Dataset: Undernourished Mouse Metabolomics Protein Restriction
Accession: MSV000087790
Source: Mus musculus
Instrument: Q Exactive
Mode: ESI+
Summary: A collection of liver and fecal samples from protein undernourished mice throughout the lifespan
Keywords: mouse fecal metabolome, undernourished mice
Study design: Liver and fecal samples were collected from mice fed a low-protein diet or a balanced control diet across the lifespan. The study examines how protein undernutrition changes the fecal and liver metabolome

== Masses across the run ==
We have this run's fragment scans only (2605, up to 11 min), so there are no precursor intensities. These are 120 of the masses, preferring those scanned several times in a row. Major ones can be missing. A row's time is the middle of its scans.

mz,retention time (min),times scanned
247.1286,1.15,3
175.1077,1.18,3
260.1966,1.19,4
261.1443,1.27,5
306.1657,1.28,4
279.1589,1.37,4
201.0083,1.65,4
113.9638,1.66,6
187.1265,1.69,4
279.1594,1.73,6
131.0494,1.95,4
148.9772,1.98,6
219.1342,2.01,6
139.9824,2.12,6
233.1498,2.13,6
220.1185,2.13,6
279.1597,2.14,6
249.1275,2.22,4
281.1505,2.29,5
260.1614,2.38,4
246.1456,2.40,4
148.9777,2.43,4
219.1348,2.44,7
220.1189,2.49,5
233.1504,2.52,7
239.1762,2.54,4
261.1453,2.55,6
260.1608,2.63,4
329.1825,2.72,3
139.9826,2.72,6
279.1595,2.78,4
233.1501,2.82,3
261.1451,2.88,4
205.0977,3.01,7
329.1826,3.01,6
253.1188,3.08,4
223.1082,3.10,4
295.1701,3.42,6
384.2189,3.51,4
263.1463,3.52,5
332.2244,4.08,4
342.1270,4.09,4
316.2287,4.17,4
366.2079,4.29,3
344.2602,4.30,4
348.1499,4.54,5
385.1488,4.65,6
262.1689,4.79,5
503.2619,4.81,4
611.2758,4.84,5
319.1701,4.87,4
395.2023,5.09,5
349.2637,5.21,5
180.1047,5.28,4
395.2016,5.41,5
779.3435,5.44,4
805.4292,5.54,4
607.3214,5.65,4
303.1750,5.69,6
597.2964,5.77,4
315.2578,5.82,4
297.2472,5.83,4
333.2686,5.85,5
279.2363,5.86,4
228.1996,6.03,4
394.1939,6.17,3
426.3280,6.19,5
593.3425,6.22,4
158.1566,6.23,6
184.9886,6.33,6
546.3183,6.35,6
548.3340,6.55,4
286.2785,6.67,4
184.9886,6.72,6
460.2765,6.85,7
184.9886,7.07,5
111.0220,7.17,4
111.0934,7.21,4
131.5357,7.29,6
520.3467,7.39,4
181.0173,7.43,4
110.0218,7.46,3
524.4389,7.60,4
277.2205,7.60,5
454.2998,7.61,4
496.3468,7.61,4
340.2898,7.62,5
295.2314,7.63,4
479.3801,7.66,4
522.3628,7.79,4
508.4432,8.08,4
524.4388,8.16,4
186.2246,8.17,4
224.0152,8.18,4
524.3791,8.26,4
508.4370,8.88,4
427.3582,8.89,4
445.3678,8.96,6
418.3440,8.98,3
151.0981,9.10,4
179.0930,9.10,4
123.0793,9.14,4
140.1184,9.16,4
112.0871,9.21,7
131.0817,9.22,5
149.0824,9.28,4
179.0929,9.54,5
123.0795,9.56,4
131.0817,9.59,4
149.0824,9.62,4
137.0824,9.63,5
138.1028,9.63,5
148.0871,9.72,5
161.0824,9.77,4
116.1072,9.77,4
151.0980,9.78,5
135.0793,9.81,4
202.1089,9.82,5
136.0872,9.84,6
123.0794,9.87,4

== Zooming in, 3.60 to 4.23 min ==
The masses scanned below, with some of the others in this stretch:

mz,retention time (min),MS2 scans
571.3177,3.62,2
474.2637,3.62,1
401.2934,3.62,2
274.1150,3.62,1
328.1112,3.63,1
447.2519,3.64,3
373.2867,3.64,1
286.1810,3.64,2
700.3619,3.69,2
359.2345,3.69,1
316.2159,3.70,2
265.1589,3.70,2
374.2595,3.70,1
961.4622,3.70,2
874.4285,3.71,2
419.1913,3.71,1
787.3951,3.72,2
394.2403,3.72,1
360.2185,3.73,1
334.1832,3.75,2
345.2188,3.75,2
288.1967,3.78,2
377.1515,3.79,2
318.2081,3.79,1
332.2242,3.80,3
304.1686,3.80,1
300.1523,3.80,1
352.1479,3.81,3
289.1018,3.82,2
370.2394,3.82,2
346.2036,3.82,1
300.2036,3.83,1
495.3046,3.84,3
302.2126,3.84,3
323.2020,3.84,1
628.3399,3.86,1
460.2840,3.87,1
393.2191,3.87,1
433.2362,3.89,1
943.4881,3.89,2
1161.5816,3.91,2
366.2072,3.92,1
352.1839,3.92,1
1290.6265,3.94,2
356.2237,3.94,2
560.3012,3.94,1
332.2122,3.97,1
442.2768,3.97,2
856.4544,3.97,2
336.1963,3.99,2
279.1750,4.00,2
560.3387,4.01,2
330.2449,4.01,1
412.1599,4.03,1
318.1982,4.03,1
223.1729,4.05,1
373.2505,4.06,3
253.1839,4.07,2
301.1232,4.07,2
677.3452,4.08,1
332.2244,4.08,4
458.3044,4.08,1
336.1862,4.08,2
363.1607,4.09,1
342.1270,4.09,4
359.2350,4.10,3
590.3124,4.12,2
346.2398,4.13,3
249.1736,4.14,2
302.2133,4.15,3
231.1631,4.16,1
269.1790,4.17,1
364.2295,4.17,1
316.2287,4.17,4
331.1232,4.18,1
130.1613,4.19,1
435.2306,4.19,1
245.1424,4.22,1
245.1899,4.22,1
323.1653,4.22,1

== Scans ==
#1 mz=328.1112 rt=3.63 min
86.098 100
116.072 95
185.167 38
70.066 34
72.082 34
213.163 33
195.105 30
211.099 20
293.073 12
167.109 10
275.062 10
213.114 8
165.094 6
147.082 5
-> Losses from the precursor: H2O + NH3 to 293.073. Fragments with one fitting formula: 86.098 C5H12N+, 72.082 C4H10N+, 70.066 C4H8N+. Possible markers: 86.098 (leucine or isoleucine immonium), 70.066 (proline immonium).

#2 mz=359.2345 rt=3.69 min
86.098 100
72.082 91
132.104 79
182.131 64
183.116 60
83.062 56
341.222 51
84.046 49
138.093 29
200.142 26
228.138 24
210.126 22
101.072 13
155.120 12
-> Losses from the precursor: H2O to 341.222. Fragments with one fitting formula: 86.098 C5H12N+, 84.046 C4H6NO+, 83.062 C4H7N2+, 72.082 C4H10N+. Possible markers: 86.098 (leucine or isoleucine immonium), 84.046 (glutamate or glutamine fragment).

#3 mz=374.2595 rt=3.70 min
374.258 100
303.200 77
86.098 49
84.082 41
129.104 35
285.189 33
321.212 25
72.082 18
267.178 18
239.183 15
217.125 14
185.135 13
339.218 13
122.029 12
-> Fragments with one fitting formula: 72.082 C4H10N+.

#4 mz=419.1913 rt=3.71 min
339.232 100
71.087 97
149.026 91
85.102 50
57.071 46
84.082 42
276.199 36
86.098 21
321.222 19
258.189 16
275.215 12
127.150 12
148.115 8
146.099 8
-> Losses from the precursor: SO3 to 339.232. Fragments with one fitting formula: 86.098 C5H12N+, 85.102 C6H13+, 84.082 C5H10N+, 71.087 C5H11+, 57.071 C4H9+. Possible markers: 86.098 (leucine or isoleucine immonium), 84.082 (lysine or pipecolate immonium).

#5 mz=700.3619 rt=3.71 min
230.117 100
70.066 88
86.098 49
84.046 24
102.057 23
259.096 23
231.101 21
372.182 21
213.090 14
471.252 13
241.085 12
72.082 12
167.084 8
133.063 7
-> Fragments with one fitting formula: 72.082 C4H10N+, 70.066 C4H8N+. Possible markers: 70.066 (proline immonium).

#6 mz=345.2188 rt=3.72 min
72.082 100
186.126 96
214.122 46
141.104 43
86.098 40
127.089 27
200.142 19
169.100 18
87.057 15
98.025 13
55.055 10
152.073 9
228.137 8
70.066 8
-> C20H29N2O3+; most likely C20H28N2O3 as [M+H]+. No structure assigned. This scan alone may not settle the call.
Fragment ions: 228.137 C15H18NO+; 214.122 C14H16NO+; 169.100 C13H13+; 86.098 C5H12N+; 72.082 C4H10N+; 70.066 C4H8N+; 55.055 C4H7+

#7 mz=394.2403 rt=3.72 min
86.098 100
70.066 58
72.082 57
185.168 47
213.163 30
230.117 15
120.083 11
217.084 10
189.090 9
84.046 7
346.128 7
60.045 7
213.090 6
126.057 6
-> Fragments with one fitting formula: 86.098 C5H12N+, 84.046 C4H6NO+, 72.082 C4H10N+, 70.066 C4H8N+, 60.045 C2H6NO+. Possible markers: 86.098 (leucine or isoleucine immonium), 70.066 (proline immonium).

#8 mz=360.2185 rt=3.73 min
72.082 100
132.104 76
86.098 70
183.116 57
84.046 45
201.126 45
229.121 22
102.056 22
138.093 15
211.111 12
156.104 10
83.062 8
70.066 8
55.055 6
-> Best ion formula, uncertain: C21H30NO4+. The call may need more than this one scan.
Fragment ions: 229.121 C15H17O2+; 211.111 C15H15O+; 201.126 C14H17O+; 86.098 C5H12N+; 84.046 C4H6NO+; 72.082 C4H10N+; 70.066 C4H8N+; 55.055 C4H7+

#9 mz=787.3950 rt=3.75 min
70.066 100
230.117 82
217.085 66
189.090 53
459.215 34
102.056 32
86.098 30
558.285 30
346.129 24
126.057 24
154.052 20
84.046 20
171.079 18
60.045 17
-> Fragments with one fitting formula: 86.098 C5H12N+, 70.066 C4H8N+, 60.045 C2H6NO+. Possible markers: 86.098 (leucine or isoleucine immonium), 70.066 (proline immonium).

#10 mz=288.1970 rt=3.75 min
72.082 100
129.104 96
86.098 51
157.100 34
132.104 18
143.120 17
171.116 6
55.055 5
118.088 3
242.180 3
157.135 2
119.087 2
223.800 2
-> Fragments with one fitting formula: 86.098 C5H12N+, 72.082 C4H10N+. Possible markers: 86.098 (leucine or isoleucine immonium).

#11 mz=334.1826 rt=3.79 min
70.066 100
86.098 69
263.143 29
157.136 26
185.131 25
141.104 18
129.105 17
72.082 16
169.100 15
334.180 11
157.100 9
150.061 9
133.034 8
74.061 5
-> C14H28N3O4S+; most likely C14H27N3O4S as [M+H]+. No structure assigned. This scan alone may not settle the call.
Candidates for C14H27N3O4S [M+H]+, with the chance of each: Ala-Ile-Met, CCC(C)C(NC(=O)C(C)N)C(=O)NC(CCSC)C(=O)O (26%); Ala-Leu-Met, CSCCC(NC(=O)C(CC(C)C)NC(=O)C(C)N)C(=O)O (7%); none of these (67%)
Fragment ions: 334.180 C14H28N3O4S+ (precursor); 263.143 C11H23N2O3S+ (loss of C3H5NO); 86.098 C5H12N+; 74.061 C3H8NO+; 72.082 C4H10N+; 70.066 C4H8N+

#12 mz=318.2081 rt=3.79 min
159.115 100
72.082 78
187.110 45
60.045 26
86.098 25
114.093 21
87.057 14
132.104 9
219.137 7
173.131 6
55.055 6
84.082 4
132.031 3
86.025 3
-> Fragments with one fitting formula: 86.098 C5H12N+, 72.082 C4H10N+, 60.045 C2H6NO+, 55.055 C4H7+. Possible markers: 86.098 (leucine or isoleucine immonium).

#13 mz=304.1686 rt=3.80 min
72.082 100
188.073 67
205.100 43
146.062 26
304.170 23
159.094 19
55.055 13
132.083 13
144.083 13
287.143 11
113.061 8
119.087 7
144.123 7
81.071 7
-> Best ion formula, uncertain: C16H22N3O3+. This scan alone may not settle the call. Some main peaks are unassigned, so the spectrum may be mixed.

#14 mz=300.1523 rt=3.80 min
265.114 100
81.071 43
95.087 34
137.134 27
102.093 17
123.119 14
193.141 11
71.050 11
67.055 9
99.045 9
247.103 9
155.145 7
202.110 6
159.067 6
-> Losses from the precursor: H2O + NH3 to 265.114. Fragments with one fitting formula: 81.071 C6H9+, 71.050 C4H7O+, 67.055 C5H7+.

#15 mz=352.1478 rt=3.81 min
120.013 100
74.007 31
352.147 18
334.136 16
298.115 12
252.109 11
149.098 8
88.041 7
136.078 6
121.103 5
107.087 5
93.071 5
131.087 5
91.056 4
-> Best ion formula, uncertain: C17H20F2N3O3+. This scan alone may not settle the call.
Fragment ions: 352.147 C17H20F2N3O3+ (precursor); 334.136 C17H18F2N3O2+ (loss of H2O); 298.115 C17H14F2N3+ (loss of 3 H2O); 252.109 C13H14F2N2O+•; 149.098 C7H14FO2+; 136.078 C5H11FNO2+; 131.087 C7H12FO+; 121.103 C6H14FO+; 107.087 C5H12FO+; 93.071 C4H10FO+; 91.056 C4H8FO+

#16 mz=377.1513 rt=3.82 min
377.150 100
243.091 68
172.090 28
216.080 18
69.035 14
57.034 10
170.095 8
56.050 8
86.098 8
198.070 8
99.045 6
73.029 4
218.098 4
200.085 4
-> Candidate ion formulas, none certain: C19H22FN2O5+, score 0.54. Top candidate: [M+H]+ of C19H21FN2O5. Under C19H22FN2O5+: fragment formulas: 243.091 C17H11N2+, 86.098 C5H12N+, 73.029 C3H5O2+, 69.035 C4H5O+, 57.034 C3H5O+, 56.050 C3H6N+.

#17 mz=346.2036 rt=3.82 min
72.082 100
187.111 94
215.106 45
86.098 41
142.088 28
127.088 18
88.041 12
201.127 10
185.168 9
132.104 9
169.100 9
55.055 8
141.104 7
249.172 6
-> Candidate ion formulas, none certain: C20H28NO4+, score 0.26. Fragments with one fitting formula: 86.098 C5H12N+, 72.082 C4H10N+, 55.055 C4H7+. Possible markers: 86.098 (leucine or isoleucine immonium).

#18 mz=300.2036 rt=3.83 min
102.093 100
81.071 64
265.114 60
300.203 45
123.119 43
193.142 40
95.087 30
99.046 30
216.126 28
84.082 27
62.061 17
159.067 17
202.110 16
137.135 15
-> Best ion formula, uncertain: C12H30NO7+. The call may need more than this one scan.

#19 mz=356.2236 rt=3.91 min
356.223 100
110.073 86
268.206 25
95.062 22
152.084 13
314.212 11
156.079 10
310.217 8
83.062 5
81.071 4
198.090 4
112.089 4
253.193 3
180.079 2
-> Formula only (level 4): ion C22H30NO3+; adduct uncertain.
Fragment ions: 356.223 C22H30NO3+ (precursor); 314.212 C20H28NO2+ (loss of C2H2O); 310.217 C21H28NO+ (loss of CH2O2); 268.206 C19H26N+ (loss of C3H4O3); 198.090 C13H12NO+; 152.084 C9H12O2+•; 81.071 C6H9+

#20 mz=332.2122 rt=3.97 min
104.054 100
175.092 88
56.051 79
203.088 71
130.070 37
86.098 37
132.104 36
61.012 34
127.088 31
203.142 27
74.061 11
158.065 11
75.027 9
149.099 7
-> Fragments with one fitting formula: 86.098 C5H12N+, 74.061 C3H8NO+, 56.051 C3H6N+. Possible markers: 86.098 (leucine or isoleucine immonium).

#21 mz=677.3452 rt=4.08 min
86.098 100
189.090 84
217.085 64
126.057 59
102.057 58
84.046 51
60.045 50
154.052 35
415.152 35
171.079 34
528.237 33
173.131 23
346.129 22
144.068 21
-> Fragments with one fitting formula: 60.045 C2H6NO+.

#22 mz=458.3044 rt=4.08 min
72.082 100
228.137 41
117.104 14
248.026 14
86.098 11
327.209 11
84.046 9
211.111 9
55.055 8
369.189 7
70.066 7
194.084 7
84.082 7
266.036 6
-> Fragments with one fitting formula: 86.098 C5H12N+, 84.082 C5H10N+, 84.046 C4H6NO+, 72.082 C4H10N+, 70.066 C4H8N+, 55.055 C4H7+.

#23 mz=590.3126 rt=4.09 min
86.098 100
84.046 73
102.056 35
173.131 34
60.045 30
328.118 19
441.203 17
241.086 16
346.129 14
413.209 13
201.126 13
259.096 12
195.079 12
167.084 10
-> Fragments with one fitting formula: 86.098 C5H12N+, 84.046 C4H6NO+, 60.045 C2H6NO+. Possible markers: 86.098 (leucine or isoleucine immonium), 84.046 (glutamate or glutamine fragment).

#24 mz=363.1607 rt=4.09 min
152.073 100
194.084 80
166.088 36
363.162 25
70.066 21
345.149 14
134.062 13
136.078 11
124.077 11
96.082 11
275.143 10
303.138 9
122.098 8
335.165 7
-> Losses from the precursor: H2O to 345.149. Fragments with one fitting formula: 70.066 C4H8N+. Possible markers: 70.066 (proline immonium).

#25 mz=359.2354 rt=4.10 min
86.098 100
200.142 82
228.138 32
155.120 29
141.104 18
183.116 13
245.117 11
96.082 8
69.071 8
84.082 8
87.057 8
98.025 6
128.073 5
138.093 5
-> Fragments with one fitting formula: 86.098 C5H12N+, 84.082 C5H10N+, 69.071 C5H9+. Possible markers: 86.098 (leucine or isoleucine immonium).

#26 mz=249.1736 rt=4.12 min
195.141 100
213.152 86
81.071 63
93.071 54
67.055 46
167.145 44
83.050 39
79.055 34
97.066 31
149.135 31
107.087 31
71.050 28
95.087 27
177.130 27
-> Losses from the precursor: 2 H2O to 213.152, 3 H2O to 195.141. Fragments with one fitting formula: 71.050 C4H7O+.

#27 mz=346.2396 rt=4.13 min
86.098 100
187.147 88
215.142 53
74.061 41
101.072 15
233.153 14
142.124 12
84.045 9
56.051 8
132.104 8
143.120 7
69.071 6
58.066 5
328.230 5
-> Formula only (level 4): C21H31NO3, [M+H]+.
Fragment ions: 328.230 C21H30NO2+ (loss of H2O); 233.153 C15H21O2+; 215.142 C15H19O+; 187.147 C14H19+; 86.098 C5H12N+; 84.045 C4H6NO+; 74.061 C3H8NO+; 69.071 C5H9+; 58.066 C3H8N+; 56.051 C3H6N+

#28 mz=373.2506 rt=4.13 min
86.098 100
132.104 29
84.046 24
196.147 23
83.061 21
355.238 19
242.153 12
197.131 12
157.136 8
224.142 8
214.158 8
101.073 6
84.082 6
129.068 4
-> Best ion formula, uncertain: C22H33N2O3+.
Fragment ions: 355.238 C22H31N2O2+ (loss of H2O); 242.153 C16H20NO+; 224.142 C16H18N+; 214.158 C15H20N+; 197.131 C15H17+; 86.098 C5H12N+; 84.082 C5H10N+; 84.046 C4H6NO+; 83.061 C4H7N2+

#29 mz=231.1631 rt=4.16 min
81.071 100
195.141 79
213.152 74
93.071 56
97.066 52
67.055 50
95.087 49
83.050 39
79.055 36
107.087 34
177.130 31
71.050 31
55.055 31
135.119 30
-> Losses from the precursor: H2O to 213.152, 2 H2O to 195.141, 3 H2O to 177.130. Fragments with one fitting formula: 81.071 C6H9+, 67.055 C5H7+, 55.055 C4H7+.

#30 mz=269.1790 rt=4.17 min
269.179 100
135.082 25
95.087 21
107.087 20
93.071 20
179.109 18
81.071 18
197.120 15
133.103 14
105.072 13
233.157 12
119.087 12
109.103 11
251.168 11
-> Losses from the precursor: H2O to 251.168, 2 H2O to 233.157. Fragments with one fitting formula: 81.071 C6H9+.

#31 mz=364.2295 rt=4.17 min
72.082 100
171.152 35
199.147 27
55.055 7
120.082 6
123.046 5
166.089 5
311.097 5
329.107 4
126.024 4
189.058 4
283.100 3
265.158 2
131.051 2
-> Fragments with one fitting formula: 72.082 C4H10N+, 55.055 C4H7+.

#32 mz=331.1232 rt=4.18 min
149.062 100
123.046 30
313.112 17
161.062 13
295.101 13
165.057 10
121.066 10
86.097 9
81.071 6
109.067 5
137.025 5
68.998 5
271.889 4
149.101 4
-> Losses from the precursor: H2O to 313.112, 2 H2O to 295.101. Fragments with one fitting formula: 86.097 C5H12N+, 81.071 C6H9+.

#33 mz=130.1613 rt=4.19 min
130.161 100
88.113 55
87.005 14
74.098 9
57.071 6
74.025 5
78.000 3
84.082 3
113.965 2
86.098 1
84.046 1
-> Losses from the precursor: C3H6 to 88.113, C4H8 to 74.098. Fragments with one fitting formula: 74.098 C4H12N+, 57.071 C4H9+.

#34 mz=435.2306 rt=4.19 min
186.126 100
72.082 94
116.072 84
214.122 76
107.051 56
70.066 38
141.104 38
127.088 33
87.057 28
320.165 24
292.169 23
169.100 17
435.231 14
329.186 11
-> Fragments with one fitting formula: 72.082 C4H10N+, 70.066 C4H8N+. Possible markers: 70.066 (proline immonium).

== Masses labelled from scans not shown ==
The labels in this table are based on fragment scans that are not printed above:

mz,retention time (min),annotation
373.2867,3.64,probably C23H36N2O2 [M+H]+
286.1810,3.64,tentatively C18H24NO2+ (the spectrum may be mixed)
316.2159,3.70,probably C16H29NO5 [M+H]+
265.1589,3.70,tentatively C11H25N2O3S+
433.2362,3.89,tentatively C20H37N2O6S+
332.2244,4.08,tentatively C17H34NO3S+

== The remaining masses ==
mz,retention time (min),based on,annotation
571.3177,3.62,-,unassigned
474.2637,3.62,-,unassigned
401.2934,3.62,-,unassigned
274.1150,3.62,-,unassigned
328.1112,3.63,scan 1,unassigned
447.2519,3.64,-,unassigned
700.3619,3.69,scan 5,unassigned
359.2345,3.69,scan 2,unassigned
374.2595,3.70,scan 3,unassigned
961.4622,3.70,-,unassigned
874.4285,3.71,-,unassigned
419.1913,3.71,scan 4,unassigned
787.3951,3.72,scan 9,unassigned
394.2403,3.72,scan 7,unassigned
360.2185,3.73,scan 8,tentatively C21H30NO4+
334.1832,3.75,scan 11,probably C14H27N3O4S [M+H]+
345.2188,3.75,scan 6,probably C20H28N2O3 [M+H]+
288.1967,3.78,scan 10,unassigned
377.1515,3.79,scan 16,unassigned
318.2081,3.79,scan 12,unassigned
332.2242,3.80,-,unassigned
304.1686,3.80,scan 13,tentatively C16H22N3O3+ (the spectrum may be mixed)
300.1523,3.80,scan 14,unassigned
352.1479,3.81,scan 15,tentatively C17H20F2N3O3+
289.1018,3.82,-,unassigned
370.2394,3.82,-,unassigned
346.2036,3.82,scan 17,unassigned
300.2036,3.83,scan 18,tentatively C12H30NO7+
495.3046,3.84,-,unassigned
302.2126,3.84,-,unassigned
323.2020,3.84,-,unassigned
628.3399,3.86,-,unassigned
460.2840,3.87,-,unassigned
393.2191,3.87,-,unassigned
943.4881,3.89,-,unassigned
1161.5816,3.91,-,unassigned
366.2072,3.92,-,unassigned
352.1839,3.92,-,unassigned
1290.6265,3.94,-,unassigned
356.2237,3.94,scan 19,C22H30NO3+
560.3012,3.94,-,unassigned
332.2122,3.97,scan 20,unassigned
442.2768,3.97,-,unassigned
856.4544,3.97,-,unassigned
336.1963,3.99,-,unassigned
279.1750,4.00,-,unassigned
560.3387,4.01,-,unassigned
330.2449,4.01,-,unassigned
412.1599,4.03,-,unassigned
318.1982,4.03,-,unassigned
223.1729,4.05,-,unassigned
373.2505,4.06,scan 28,tentatively C22H33N2O3+
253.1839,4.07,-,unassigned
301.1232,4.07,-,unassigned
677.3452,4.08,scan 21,unassigned
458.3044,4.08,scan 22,unassigned
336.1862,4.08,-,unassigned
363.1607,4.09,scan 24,unassigned
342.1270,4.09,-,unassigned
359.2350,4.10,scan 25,unassigned
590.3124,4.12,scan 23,unassigned
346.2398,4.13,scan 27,probably C21H31NO3 [M+H]+
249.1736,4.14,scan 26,unassigned
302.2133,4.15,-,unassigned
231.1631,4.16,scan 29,unassigned
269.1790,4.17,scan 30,unassigned
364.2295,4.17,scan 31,unassigned
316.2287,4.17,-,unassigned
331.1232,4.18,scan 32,unassigned
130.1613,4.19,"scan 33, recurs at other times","unassigned (perhaps background, or a peak's tail)"
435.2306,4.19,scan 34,unassigned
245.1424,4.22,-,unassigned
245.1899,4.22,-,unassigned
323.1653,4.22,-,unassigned